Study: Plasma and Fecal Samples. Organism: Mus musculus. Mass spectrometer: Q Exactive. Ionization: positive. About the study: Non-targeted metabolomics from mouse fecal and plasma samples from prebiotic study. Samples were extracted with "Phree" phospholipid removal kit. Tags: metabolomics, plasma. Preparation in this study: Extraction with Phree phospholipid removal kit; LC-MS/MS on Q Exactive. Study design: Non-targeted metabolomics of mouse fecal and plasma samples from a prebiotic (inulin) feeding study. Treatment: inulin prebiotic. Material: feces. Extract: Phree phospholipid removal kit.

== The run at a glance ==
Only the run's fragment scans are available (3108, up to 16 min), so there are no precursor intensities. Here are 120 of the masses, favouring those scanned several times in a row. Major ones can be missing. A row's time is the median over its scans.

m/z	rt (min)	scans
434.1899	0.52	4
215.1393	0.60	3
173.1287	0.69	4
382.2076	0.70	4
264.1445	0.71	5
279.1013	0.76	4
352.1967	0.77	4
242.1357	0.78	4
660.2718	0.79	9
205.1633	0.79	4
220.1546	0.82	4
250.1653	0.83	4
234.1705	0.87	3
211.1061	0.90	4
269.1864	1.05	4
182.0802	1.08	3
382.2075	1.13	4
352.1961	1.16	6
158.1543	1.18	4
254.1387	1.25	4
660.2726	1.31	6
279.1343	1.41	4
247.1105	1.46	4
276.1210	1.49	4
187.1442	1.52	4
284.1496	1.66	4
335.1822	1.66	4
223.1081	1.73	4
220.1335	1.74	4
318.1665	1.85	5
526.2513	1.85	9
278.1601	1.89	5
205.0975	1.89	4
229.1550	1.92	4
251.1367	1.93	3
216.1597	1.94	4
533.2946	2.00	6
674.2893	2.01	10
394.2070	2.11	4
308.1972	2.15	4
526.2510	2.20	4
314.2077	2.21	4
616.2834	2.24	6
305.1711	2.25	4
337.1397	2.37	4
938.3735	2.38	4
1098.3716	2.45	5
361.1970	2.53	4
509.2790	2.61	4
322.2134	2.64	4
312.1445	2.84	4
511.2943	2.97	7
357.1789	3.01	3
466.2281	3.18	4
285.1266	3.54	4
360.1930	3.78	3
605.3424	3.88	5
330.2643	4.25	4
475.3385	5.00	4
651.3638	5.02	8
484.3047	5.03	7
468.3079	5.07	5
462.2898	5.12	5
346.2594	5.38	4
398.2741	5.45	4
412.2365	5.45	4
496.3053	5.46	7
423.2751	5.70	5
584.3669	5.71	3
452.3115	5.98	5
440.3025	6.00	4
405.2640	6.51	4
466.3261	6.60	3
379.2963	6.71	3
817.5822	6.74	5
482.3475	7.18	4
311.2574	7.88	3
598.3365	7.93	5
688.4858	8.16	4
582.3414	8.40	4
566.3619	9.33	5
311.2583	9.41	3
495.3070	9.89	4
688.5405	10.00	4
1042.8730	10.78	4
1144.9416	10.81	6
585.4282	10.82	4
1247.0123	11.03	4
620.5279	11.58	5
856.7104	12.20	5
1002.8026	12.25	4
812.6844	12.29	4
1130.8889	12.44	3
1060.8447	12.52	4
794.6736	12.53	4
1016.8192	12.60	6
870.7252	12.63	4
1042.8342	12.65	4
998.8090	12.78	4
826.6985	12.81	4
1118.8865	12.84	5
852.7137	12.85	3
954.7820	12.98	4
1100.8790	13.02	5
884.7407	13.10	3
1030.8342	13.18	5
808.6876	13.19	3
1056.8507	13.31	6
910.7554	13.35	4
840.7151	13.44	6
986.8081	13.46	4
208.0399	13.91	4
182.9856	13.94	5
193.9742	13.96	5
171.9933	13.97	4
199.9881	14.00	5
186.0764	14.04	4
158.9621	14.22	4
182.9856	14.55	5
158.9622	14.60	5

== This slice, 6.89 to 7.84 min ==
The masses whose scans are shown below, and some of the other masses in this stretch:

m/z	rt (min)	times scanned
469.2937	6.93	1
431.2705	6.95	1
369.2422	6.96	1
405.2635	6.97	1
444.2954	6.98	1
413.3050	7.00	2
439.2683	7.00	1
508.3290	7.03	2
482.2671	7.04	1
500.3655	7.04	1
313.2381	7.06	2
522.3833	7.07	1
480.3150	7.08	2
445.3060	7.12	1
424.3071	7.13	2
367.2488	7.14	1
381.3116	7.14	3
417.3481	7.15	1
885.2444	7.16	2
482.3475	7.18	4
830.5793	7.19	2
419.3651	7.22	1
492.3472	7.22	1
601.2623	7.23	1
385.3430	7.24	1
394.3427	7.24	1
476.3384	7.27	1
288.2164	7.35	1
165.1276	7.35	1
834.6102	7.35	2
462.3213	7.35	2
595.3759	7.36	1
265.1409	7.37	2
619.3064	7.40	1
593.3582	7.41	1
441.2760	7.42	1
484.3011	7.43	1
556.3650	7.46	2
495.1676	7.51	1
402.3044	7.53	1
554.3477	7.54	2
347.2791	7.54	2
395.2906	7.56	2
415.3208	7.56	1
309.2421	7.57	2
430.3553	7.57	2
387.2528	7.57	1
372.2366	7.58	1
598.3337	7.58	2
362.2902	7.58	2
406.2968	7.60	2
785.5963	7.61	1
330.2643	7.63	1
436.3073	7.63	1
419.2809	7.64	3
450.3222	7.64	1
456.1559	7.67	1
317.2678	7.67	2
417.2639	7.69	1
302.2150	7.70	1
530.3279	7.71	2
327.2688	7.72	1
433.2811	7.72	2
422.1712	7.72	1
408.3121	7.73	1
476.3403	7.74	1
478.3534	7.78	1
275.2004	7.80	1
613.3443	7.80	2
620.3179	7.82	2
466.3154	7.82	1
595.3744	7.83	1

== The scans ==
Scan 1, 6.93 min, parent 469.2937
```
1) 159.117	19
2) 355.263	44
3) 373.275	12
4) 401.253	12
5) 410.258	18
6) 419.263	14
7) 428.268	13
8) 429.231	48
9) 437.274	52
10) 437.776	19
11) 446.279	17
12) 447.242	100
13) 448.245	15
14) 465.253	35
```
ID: Small ions: 159.117 C12H15+.

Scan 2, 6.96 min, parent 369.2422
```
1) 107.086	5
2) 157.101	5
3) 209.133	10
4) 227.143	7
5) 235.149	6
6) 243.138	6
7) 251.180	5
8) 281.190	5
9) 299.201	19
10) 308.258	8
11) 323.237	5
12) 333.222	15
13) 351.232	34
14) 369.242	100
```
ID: Composition C24H33O3+; not identified further. Class: Steroids and steroid derivatives. Possibly formed in the source.
Peak formulas, by exact mass: 369.242 precursor | 351.232 C24H31O2+ (H2O lost) | 333.222 C24H29O+ (2 H2O lost) | 323.237 C23H31O+ (CH2O2 lost) | 299.201 C20H27O2+ (C4H6O lost) | 281.190 C20H25O+ (C4H8O2 lost) | 251.180 C19H23+ | 243.138 C16H19O2+ | 235.149 C18H19+ | 227.143 C16H19O+ | 209.133 C16H17+ | 157.101 C12H13+ | 107.086 C8H11+

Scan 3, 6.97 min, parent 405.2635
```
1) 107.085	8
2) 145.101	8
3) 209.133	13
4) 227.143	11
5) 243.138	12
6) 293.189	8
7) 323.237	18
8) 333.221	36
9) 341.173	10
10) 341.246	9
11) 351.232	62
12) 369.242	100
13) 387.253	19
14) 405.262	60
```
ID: Formula C24H36O5, ion [M+H]+. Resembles 3a-7,12-diketo-cholanic-acid (CC(CCC(=O)O)C1CCC2C3C(=O)CC4CC(O)CCC4(C)C3CC(=O)C12C) but not peak for peak; possibly an isomer. Compound class: Lipids and lipid-like molecules / Steroids and steroid derivatives.
Peak formulas, by exact mass: 405.262 precursor | 387.253 C24H35O4+ (H2O lost) | 369.242 C24H33O3+ (2 H2O lost) | 351.232 C24H31O2+ (3 H2O lost) | 333.221 C24H29O+ | 323.237 C23H31O+ | 243.138 C16H19O2+ | 227.143 C16H19O+ | 209.133 C16H17+ | 145.101 C11H13+

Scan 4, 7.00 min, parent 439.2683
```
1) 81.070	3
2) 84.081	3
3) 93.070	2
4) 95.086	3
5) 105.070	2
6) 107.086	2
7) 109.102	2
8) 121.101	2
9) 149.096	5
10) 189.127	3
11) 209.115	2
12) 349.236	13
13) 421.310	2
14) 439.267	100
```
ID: Small ions: 121.101 C9H13+, 109.102 C8H13+, 107.086 C8H11+, 105.070 C8H9+, 95.086 C7H11+, 93.070 C7H9+, 84.081 C5H10N+, 81.070 C6H9+. Commonly read as 84.081 (lysine or pipecolate immonium), though other structures fit.

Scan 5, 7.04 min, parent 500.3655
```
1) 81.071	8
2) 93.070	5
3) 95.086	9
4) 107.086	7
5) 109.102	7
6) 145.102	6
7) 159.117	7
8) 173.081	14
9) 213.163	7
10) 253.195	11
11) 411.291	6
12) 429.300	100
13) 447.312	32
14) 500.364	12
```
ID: Small ions: 159.117 C12H15+, 145.102 C11H13+, 109.102 C8H13+, 107.086 C8H11+, 95.086 C7H11+, 93.070 C7H9+, 81.071 C6H9+.

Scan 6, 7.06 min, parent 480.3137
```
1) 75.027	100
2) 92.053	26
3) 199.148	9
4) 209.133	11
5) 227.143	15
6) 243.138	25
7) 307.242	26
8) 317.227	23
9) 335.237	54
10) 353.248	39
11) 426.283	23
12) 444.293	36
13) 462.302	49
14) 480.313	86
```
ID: C27H46NO4S+; most likely C27H45NO4S as [M+H]+. No structure assigned. Class: Steroids and steroid derivatives.
Peak formulas, by exact mass: 480.313 precursor | 444.293 C27H42NO2S+ (2 H2O lost) | 426.283 C27H40NOS+ (3 H2O lost) | 353.248 C24H33O2+ | 335.237 C24H31O+ | 317.227 C24H29+ | 243.138 C16H19O2+ | 227.143 C16H19O+ | 209.133 C16H17+ | 199.148 C15H19+ | 92.053 C3H10NS+ | 75.027 C3H7S+
Possible structures for C27H45NO4S [M+H]+ (probability): CSCCNC(=O)CCC(C)C1CCC2C3C(O)CC4CC(O)CCC4(C)C3CC(=O)C12C (in silico), p=0.14 | something else, p=0.86

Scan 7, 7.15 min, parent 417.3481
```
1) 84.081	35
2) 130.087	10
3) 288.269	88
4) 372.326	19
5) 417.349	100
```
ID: Best formula C26H44N2O2 as [M+H]+; not identified further.
Peak formulas, by exact mass: 417.349 precursor | 372.326 C25H42NO+ (CH3NO lost) | 288.269 C20H34N+ | 130.087 C6H12NO2+ | 84.081 C5H10N+

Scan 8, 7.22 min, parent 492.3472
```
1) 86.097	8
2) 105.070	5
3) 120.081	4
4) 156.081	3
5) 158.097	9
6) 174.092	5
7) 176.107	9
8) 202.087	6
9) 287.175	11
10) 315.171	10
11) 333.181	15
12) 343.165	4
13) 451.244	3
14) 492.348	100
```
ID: Small ions: 158.097 C11H12N+, 156.081 C11H10N+, 120.081 C8H10N+, 105.070 C8H9+, 86.097 C5H12N+. Commonly read as 120.081 (phenylalanine immonium), 86.097 (leucine or isoleucine immonium), though other structures fit.

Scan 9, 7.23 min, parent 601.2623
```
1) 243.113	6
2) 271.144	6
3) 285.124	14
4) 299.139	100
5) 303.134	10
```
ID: Composition C33H37N4O7+; not identified further. Class: Tetrapyrroles and derivatives.
Peak formulas, by exact mass: 303.134 C16H19N2O4+ | 299.139 C17H19N2O3+ | 285.124 C16H17N2O3+ | 271.144 C16H19N2O2+ | 243.113 C14H15N2O2+

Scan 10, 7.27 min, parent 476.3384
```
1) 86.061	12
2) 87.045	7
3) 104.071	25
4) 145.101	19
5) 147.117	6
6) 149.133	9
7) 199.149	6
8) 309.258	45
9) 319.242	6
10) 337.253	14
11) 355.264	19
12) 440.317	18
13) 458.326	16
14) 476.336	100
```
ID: Level 3: related to the [M+H]+ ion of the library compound, CC(CCC(=O)OCC(C)(C)N)C1CCC2C3CCC4CC(O)CCC4(C)C3CC(=O)C12C, with +O -H2 (+13.9793 Da). Formula C28H45NO5, [M+H]+. Likely change: CH2 oxidized to a carbonyl. The scaffold is a hypothesis.
Peak formulas, by exact mass: 476.336 precursor | 458.326 C28H44NO4+ (H2O lost) | 440.317 C28H42NO3+ (2 H2O lost) | 355.264 C24H35O2+ | 309.258 C23H33+ | 199.149 C15H19+ | 149.133 C11H17+ | 147.117 C11H15+ | 145.101 C11H13+ | 104.071 C4H10NO2+ | 86.061 C4H8NO+

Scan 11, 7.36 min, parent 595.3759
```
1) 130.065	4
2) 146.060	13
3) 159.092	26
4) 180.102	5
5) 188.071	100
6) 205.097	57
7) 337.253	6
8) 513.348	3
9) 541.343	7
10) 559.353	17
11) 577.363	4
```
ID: C35H51N2O6+; most likely C35H50N2O6 as [M+H]+. No structure assigned. Class: Steroids and steroid derivatives.
Peak formulas, by exact mass: 559.353 C35H47N2O4+ (2 H2O lost) | 541.343 C35H45N2O3+ (3 H2O lost) | 337.253 C24H33O+ | 205.097 C11H13N2O2+ | 188.071 C11H10NO2+ | 180.102 C10H14NO2+ | 159.092 C10H11N2+ | 146.060 C9H8NO+

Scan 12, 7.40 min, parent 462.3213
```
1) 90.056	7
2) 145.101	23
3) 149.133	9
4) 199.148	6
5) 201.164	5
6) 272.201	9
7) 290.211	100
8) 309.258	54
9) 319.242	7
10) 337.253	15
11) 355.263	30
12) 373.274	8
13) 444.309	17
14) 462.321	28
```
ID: Level 3: related to the [M+H]+ ion of methyl (3alpha)-3-hydroxy-12-oxocholan-24-oate, COC(=O)CCC(C)C1CCC2C3CCC4CC(O)CCC4(C)C3CC(=O)C12C, with +C2H3NO (+57.0215 Da). That gives C27H43NO5 ([M+H]+). The formula is firmer than the structure.
Peak formulas, by exact mass: 462.321 precursor | 373.274 C24H37O3+ (C3H7NO2 lost) | 355.263 C24H35O2+ | 337.253 C24H33O+ | 319.242 C24H31+ | 309.258 C23H33+ | 272.201 C18H26NO+ | 201.164 C15H21+ | 199.148 C15H19+ | 149.133 C11H17+ | 145.101 C11H13+

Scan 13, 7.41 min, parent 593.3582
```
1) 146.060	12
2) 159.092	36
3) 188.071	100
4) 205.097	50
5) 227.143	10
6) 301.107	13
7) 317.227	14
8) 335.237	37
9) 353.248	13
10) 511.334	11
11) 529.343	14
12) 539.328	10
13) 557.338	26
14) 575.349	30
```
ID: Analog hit: Trp-bMCA | CC(CCC(=O)NC(Cc1c[nH]c2ccccc12)C(=O)O)C1CCC2C3C(O)C(O)C4CC(O)CCC4(C)C3CCC12C | [M+H]+ | delta -2.0157 | -H2. That gives C35H48N2O6 ([M+H]+). The formula is firmer than the structure.
Peak formulas, by exact mass: 575.349 C35H47N2O5+ (H2O lost) | 557.338 C35H45N2O4+ (2 H2O lost) | 539.328 C35H43N2O3+ (3 H2O lost) | 529.343 C34H45N2O3+ (CH2O2 + H2O lost) | 511.334 C34H43N2O2+ | 353.248 C24H33O2+ | 335.237 C24H31O+ | 317.227 C24H29+ | 227.143 C16H19O+ | 205.097 C11H13N2O2+ | 188.071 C11H10NO2+ | 159.092 C10H11N2+ | 146.060 C9H8NO+

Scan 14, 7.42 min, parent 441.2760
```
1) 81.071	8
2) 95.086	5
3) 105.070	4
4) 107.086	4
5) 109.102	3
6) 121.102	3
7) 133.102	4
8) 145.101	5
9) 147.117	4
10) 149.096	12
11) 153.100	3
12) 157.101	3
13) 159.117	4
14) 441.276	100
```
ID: Small ions: 159.117 C12H15+, 157.101 C12H13+, 147.117 C11H15+, 145.101 C11H13+, 133.102 C10H13+, 121.102 C9H13+, 109.102 C8H13+, 107.086 C8H11+, 105.070 C8H9+, 95.086 C7H11+, 81.071 C6H9+.

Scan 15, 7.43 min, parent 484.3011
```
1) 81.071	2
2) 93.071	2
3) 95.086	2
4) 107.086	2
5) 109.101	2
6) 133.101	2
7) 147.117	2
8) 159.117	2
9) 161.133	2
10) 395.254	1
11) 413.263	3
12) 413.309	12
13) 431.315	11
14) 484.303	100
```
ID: Tentative composition C27H43NNaO5+. Another ion of the same compound would help confirm this.
Peak formulas, by exact mass: 484.303 precursor | 431.315 C27H43O4+ (NNaO lost) | 161.133 C12H17+ | 159.117 C12H15+ | 147.117 C11H15+ | 133.101 C10H13+ | 109.101 C8H13+ | 107.086 C8H11+ | 95.086 C7H11+ | 93.071 C7H9+ | 81.071 C6H9+

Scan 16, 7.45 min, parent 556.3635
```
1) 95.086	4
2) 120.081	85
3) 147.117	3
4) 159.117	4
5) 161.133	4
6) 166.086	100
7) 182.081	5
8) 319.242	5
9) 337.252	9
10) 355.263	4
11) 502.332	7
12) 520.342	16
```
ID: Phe-CA, CC(CCC(=O)NC(Cc1ccccc1)C(=O)O)C1CCC2C3C(O)CC4CC(O)CCC4(C)C3CC(O)C12C or a close isomer (C33H49NO6, [M+H]+). Class: Steroids and steroid derivatives.
Peak formulas, by exact mass: 520.342 C33H46NO4+ (2 H2O lost) | 502.332 C33H44NO3+ (3 H2O lost) | 355.263 C24H35O2+ | 337.252 C24H33O+ | 319.242 C24H31+ | 182.081 C9H12NO3+ | 166.086 C9H12NO2+ | 120.081 C8H10N+

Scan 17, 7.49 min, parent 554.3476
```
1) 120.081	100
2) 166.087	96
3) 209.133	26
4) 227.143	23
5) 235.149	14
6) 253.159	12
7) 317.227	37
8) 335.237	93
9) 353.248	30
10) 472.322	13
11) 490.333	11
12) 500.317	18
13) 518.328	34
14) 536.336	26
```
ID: Level 3: related to the [M+H]+ ion of Phe-gMCA, CC(CCC(=O)NC(Cc1ccccc1)C(=O)O)C1CCC2C3C(O)C(O)C4CC(O)CCC4(C)C3CCC12C, with -H2 (-2.0157 Da). So [M+H]+ of C33H47NO6. Likely change: two fewer hydrogens (one more ring or double bond). Treat the relationship as a lead only.
Peak formulas, by exact mass: 536.336 C33H46NO5+ (H2O lost) | 518.328 C33H44NO4+ (2 H2O lost) | 500.317 C33H42NO3+ (3 H2O lost) | 472.322 C32H42NO2+ | 353.248 C24H33O2+ | 335.237 C24H31O+ | 317.227 C24H29+ | 235.149 C18H19+ | 227.143 C16H19O+ | 209.133 C16H17+ | 166.087 C9H12NO2+ | 120.081 C8H10N+

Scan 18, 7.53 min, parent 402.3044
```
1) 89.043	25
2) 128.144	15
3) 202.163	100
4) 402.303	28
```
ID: Ranked ion formulas (unconfirmed): C22H44NO3S+ 0.90. If right, neutral C22H43NO3S, [M+H]+. If C22H44NO3S+: fragments: 202.163 C11H24NS+, 128.144 C8H18N+, 89.043 C4H9S+.

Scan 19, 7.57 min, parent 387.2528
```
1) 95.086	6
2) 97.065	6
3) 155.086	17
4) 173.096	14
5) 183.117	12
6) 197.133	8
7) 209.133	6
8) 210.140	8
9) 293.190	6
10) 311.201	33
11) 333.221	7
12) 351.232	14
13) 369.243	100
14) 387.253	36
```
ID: Level 3: related to the [M+H]+ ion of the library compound, CC(CCC(=O)O)C1CCC2C3C(=O)CC4CC(=O)CCC4(C)C3CCC12C, with -H2 (-2.0157 Da). Ion C24H35O4+, neutral C24H34O4. The scaffold is a hypothesis.
Peak formulas, by exact mass: 387.253 precursor | 369.243 C24H33O3+ (H2O lost) | 351.232 C24H31O2+ (2 H2O lost) | 333.221 C24H29O+ (3 H2O lost) | 311.201 C21H27O2+ (C3H8O2 lost) | 293.190 C21H25O+ | 209.133 C16H17+ | 197.133 C15H17+ | 183.117 C14H15+ | 173.096 C12H13O+ | 155.086 C12H11+ | 95.086 C7H11+

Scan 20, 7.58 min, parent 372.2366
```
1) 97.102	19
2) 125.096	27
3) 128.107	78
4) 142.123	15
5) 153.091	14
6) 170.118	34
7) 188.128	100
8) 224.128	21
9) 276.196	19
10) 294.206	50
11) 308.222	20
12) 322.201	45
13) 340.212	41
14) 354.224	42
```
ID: C19H34NO6+; most likely C19H33NO6 as [M+H]+. No structure assigned.
Peak formulas, by exact mass: 340.212 C18H30NO5+ (CH4O lost) | 322.201 C18H28NO4+ | 308.222 C18H30NO3+ (CH2O2 + H2O lost) | 294.206 C17H28NO3+ (C2H6O3 lost) | 276.196 C17H26NO2+ | 224.128 C12H18NO3+ | 188.128 C9H18NO3+ | 170.118 C9H16NO2+ | 153.091 C9H13O2+ | 142.123 C8H16NO+ | 128.107 C7H14NO+ | 125.096 C8H13O+ | 97.102 C7H13+

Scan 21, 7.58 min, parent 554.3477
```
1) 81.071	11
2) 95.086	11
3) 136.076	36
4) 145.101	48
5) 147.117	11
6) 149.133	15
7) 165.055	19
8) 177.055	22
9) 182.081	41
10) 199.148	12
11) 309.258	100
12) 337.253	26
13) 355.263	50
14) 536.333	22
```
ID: Ranked ion formulas (unconfirmed): C33H48NO6+ 0.90. If C33H48NO6+: fragment formulas: 355.263 C24H35O2+, 337.253 C24H33O+, 309.258 C23H33+, 199.148 C15H19+, 182.081 C9H12NO3+, 177.055 C10H9O3+, 165.055 C9H9O3+, 149.133 C11H17+, 147.117 C11H15+, 145.101 C11H13+, 136.076 C8H10NO+, 95.086 C7H11+, 81.071 C6H9+.

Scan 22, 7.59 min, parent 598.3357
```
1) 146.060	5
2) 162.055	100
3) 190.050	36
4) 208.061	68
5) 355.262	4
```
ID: Ranked ion formulas (unconfirmed): C27H53NO11P+ 0.61; C34H48NO8+ 0.10. If right, neutral C27H52NO11P, [M+H]+. If C27H53NO11P+: fragment formulas: 208.061 C10H10NO4+, 190.050 C10H8NO3+, 162.055 C9H8NO2+, 146.060 C9H8NO+.

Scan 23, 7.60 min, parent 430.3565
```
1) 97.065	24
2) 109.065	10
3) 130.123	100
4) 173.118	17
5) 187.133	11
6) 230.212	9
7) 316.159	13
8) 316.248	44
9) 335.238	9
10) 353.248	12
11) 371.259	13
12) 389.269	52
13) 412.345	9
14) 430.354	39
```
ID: Small ions: 173.118 C9H17O3+, 130.123 C7H16NO+, 109.065 C7H9O+, 97.065 C6H9O+.

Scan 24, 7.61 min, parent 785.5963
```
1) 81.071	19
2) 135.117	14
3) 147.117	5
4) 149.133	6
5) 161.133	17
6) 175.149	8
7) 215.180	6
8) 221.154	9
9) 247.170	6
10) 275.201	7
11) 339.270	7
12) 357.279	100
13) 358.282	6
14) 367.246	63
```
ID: Composition C48H81O8+; not identified further. Class: Steroids and steroid derivatives.
Peak formulas, by exact mass: 357.279 C24H37O2+ | 339.270 C24H35O+ | 275.201 C18H27O2+ | 247.170 C16H23O2+ | 221.154 C14H21O2+ | 215.180 C16H23+ | 175.149 C13H19+ | 161.133 C12H17+ | 149.133 C11H17+ | 147.117 C11H15+ | 135.117 C10H15+ | 81.071 C6H9+

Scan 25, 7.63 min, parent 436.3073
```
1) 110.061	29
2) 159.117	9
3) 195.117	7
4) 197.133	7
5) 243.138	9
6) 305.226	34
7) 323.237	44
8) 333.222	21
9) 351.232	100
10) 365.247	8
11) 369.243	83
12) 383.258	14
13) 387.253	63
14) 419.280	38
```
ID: Tentative composition C25H42NO5+. Class: Steroids and steroid derivatives.
Peak formulas, by exact mass: 419.280 C25H39O5+ (NH3 lost) | 387.253 C24H35O4+ | 383.258 C25H35O3+ (2 H2O + NH3 lost) | 369.243 C24H33O3+ | 365.247 C25H33O2+ | 351.232 C24H31O2+ | 333.222 C24H29O+ | 323.237 C23H31O+ | 305.226 C23H29+ | 197.133 C15H17+ | 195.117 C15H15+ | 159.117 C12H15+

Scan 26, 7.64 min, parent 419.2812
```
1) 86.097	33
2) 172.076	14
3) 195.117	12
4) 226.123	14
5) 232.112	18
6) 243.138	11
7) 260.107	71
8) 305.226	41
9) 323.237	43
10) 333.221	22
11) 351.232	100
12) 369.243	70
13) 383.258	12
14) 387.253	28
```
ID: Small ions: 86.097 C5H12N+. Commonly read as 86.097 (leucine or isoleucine immonium), though other structures fit.

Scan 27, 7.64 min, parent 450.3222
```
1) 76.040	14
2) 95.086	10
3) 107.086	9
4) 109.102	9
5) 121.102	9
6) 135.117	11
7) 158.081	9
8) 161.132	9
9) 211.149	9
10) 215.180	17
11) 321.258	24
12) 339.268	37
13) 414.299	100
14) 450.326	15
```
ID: Composition C26H44NO5+; not identified further. Class: Steroids and steroid derivatives.
Peak formulas, by exact mass: 450.326 precursor | 339.268 C24H35O+ | 321.258 C24H33+ | 215.180 C16H23+ | 211.149 C16H19+ | 161.132 C12H17+ | 158.081 C7H12NO3+ | 135.117 C10H15+ | 121.102 C9H13+ | 109.102 C8H13+ | 107.086 C8H11+ | 95.086 C7H11+ | 76.040 C2H6NO2+

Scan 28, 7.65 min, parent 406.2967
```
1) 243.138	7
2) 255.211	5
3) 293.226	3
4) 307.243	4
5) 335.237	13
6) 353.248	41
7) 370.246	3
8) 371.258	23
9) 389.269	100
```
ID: Level 3: related to the [M+NH4]+ ion of Digitoxigenin, CC12CCC(O)CC1CCC1C2CCC2(C)C(C3=CC(=O)OC3)CCC12O, with +CH2 (+14.0157 Da). So [M+NH4]+ of C24H36O4. The formula is firmer than the structure.
Peak formulas, by exact mass: 389.269 C24H37O4+ (NH3 lost) | 371.258 C24H35O3+ (H2O + NH3 lost) | 353.248 C24H33O2+ (2 H2O + NH3 lost) | 335.237 C24H31O+ | 307.243 C23H31+ | 293.226 C22H29+

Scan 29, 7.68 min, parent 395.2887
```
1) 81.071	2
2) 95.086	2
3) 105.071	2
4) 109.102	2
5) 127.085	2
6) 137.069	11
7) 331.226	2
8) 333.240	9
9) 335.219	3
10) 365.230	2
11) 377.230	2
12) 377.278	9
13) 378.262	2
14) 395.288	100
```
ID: C20H40N2NaO4+; most likely C20H40N2O4 as [M+Na]+. No structure assigned. Class: Carboxylic acids and derivatives. Another ion of the same compound would help confirm this.
Peak formulas, by exact mass: 395.288 precursor | 378.262 C20H37NNaO4+ (NH3 lost) | 377.278 C20H38N2NaO3+ (H2O lost) | 335.219 C18H32NaO4+ (C2H8N2 lost) | 333.240 C19H34NaO3+ (CH6N2O lost) | 137.069 C5H10N2NaO+ | 127.085 C4H12N2NaO+ | 109.102 C8H13+ | 105.071 C8H9+ | 95.086 C7H11+ | 81.071 C6H9+

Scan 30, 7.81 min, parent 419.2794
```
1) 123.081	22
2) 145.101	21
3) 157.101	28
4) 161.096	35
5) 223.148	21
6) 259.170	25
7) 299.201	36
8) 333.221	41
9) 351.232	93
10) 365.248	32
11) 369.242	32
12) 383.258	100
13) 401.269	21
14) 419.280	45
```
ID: C25H39O5+; most likely C25H38O5 as [M+H]+. No structure assigned. Class: Steroids and steroid derivatives.
Peak formulas, by exact mass: 419.280 precursor | 401.269 C25H37O4+ (H2O lost) | 383.258 C25H35O3+ (2 H2O lost) | 369.242 C24H33O3+ | 365.248 C25H33O2+ (3 H2O lost) | 351.232 C24H31O2+ | 333.221 C24H29O+ | 299.201 C20H27O2+ | 259.170 C17H23O2+ | 223.148 C17H19+ | 161.096 C11H13O+ | 157.101 C12H13+ | 145.101 C11H13+ | 123.081 C8H11O+

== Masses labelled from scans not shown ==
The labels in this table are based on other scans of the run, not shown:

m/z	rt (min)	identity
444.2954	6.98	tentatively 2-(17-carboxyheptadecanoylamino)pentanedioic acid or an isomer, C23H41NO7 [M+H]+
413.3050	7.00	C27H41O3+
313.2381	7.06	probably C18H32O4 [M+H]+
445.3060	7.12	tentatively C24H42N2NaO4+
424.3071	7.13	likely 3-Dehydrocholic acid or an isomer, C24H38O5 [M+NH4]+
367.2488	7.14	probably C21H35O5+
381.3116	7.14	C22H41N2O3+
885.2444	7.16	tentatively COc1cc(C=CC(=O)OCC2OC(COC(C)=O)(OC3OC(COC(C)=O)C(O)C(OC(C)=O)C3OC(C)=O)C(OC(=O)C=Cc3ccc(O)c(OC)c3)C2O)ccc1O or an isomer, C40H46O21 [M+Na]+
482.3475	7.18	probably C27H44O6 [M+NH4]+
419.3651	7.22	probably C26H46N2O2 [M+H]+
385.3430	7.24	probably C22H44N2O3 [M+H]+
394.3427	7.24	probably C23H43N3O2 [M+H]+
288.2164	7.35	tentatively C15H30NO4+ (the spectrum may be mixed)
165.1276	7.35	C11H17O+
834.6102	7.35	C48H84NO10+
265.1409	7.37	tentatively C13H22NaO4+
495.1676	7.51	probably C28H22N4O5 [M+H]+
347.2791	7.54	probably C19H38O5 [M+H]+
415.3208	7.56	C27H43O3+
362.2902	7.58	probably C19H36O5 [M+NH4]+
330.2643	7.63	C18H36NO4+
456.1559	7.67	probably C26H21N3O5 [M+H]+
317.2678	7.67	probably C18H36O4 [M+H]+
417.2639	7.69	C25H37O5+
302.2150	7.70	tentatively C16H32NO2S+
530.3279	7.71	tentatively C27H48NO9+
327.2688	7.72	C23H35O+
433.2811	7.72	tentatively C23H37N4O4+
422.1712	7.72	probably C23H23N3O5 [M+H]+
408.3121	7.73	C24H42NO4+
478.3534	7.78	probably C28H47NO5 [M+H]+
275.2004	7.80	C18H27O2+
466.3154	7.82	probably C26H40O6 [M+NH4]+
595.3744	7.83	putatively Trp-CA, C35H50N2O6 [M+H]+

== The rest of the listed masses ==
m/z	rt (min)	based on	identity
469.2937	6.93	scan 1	unassigned
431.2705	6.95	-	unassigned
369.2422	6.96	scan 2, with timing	probably [M+H-2H2O]+ of the molecule that gives 405.2635 (tentatively 3a-7,12-diketo-cholanic-acid or an isomer)
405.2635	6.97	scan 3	tentatively 3a-7,12-diketo-cholanic-acid or an isomer, C24H36O5 [M+H]+
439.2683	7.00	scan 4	unassigned
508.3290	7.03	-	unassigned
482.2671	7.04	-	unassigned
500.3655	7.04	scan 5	unassigned
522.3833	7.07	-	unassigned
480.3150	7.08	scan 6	probably C27H45NO4S [M+H]+
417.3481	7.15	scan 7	probably C26H44N2O2 [M+H]+
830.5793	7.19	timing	probably [2M+NH4]+ of the molecule that gives 424.3071 (likely 3-Dehydrocholic acid or an isomer)
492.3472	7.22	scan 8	unassigned
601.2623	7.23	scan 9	C33H37N4O7+
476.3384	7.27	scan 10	probably C28H45NO5 [M+H]+
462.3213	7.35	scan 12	probably C27H43NO5 [M+H]+
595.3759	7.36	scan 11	probably C35H50N2O6 [M+H]+
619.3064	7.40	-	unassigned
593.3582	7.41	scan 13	probably C35H48N2O6 [M+H]+
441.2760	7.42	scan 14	unassigned
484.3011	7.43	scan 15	tentatively C27H43NNaO5+
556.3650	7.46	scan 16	Phe-CA or an isomer, C33H49NO6 [M+H]+
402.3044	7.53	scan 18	unassigned
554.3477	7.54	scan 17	probably C33H47NO6 [M+H]+
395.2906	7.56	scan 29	probably C20H40N2O4 [M+Na]+
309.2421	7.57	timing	probably [M+H-2H2O]+ of the molecule that gives 362.2902 (C19H36O5)
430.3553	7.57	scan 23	unassigned
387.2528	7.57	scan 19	probably C24H34O4 [M+H]+
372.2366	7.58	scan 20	probably C19H33NO6 [M+H]+
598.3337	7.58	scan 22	unassigned
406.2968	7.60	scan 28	probably C24H36O4 [M+NH4]+
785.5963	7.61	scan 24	C48H81O8+
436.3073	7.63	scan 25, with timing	probably [M+NH4]+ of the molecule that gives 419.2809 (C25H38O5)
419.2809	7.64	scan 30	probably C25H38O5 [M+H]+
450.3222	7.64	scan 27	C26H44NO5+
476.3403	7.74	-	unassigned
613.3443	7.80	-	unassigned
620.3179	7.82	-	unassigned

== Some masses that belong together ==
- At 6.97 min, 2 masses probably come from one molecule, tentatively 3a-7,12-diketo-cholanic-acid or an isomer (C24H36O5): 405.2635 [M+H]+ and 369.2422 [M+H-2H2O]+.
- At 7.13 min, 2 masses probably come from one molecule, likely 3-Dehydrocholic acid or an isomer (C24H38O5): 424.3071 [M+NH4]+ and 830.5793 [2M+NH4]+.
- At 7.58 min, 2 masses probably come from one molecule, C19H36O5: 362.2902 [M+NH4]+ and 309.2421 [M+H-2H2O]+.
- At 7.64 min, 2 masses probably come from one molecule, C25H38O5: 419.2809 [M+H]+ and 436.3073 [M+NH4]+.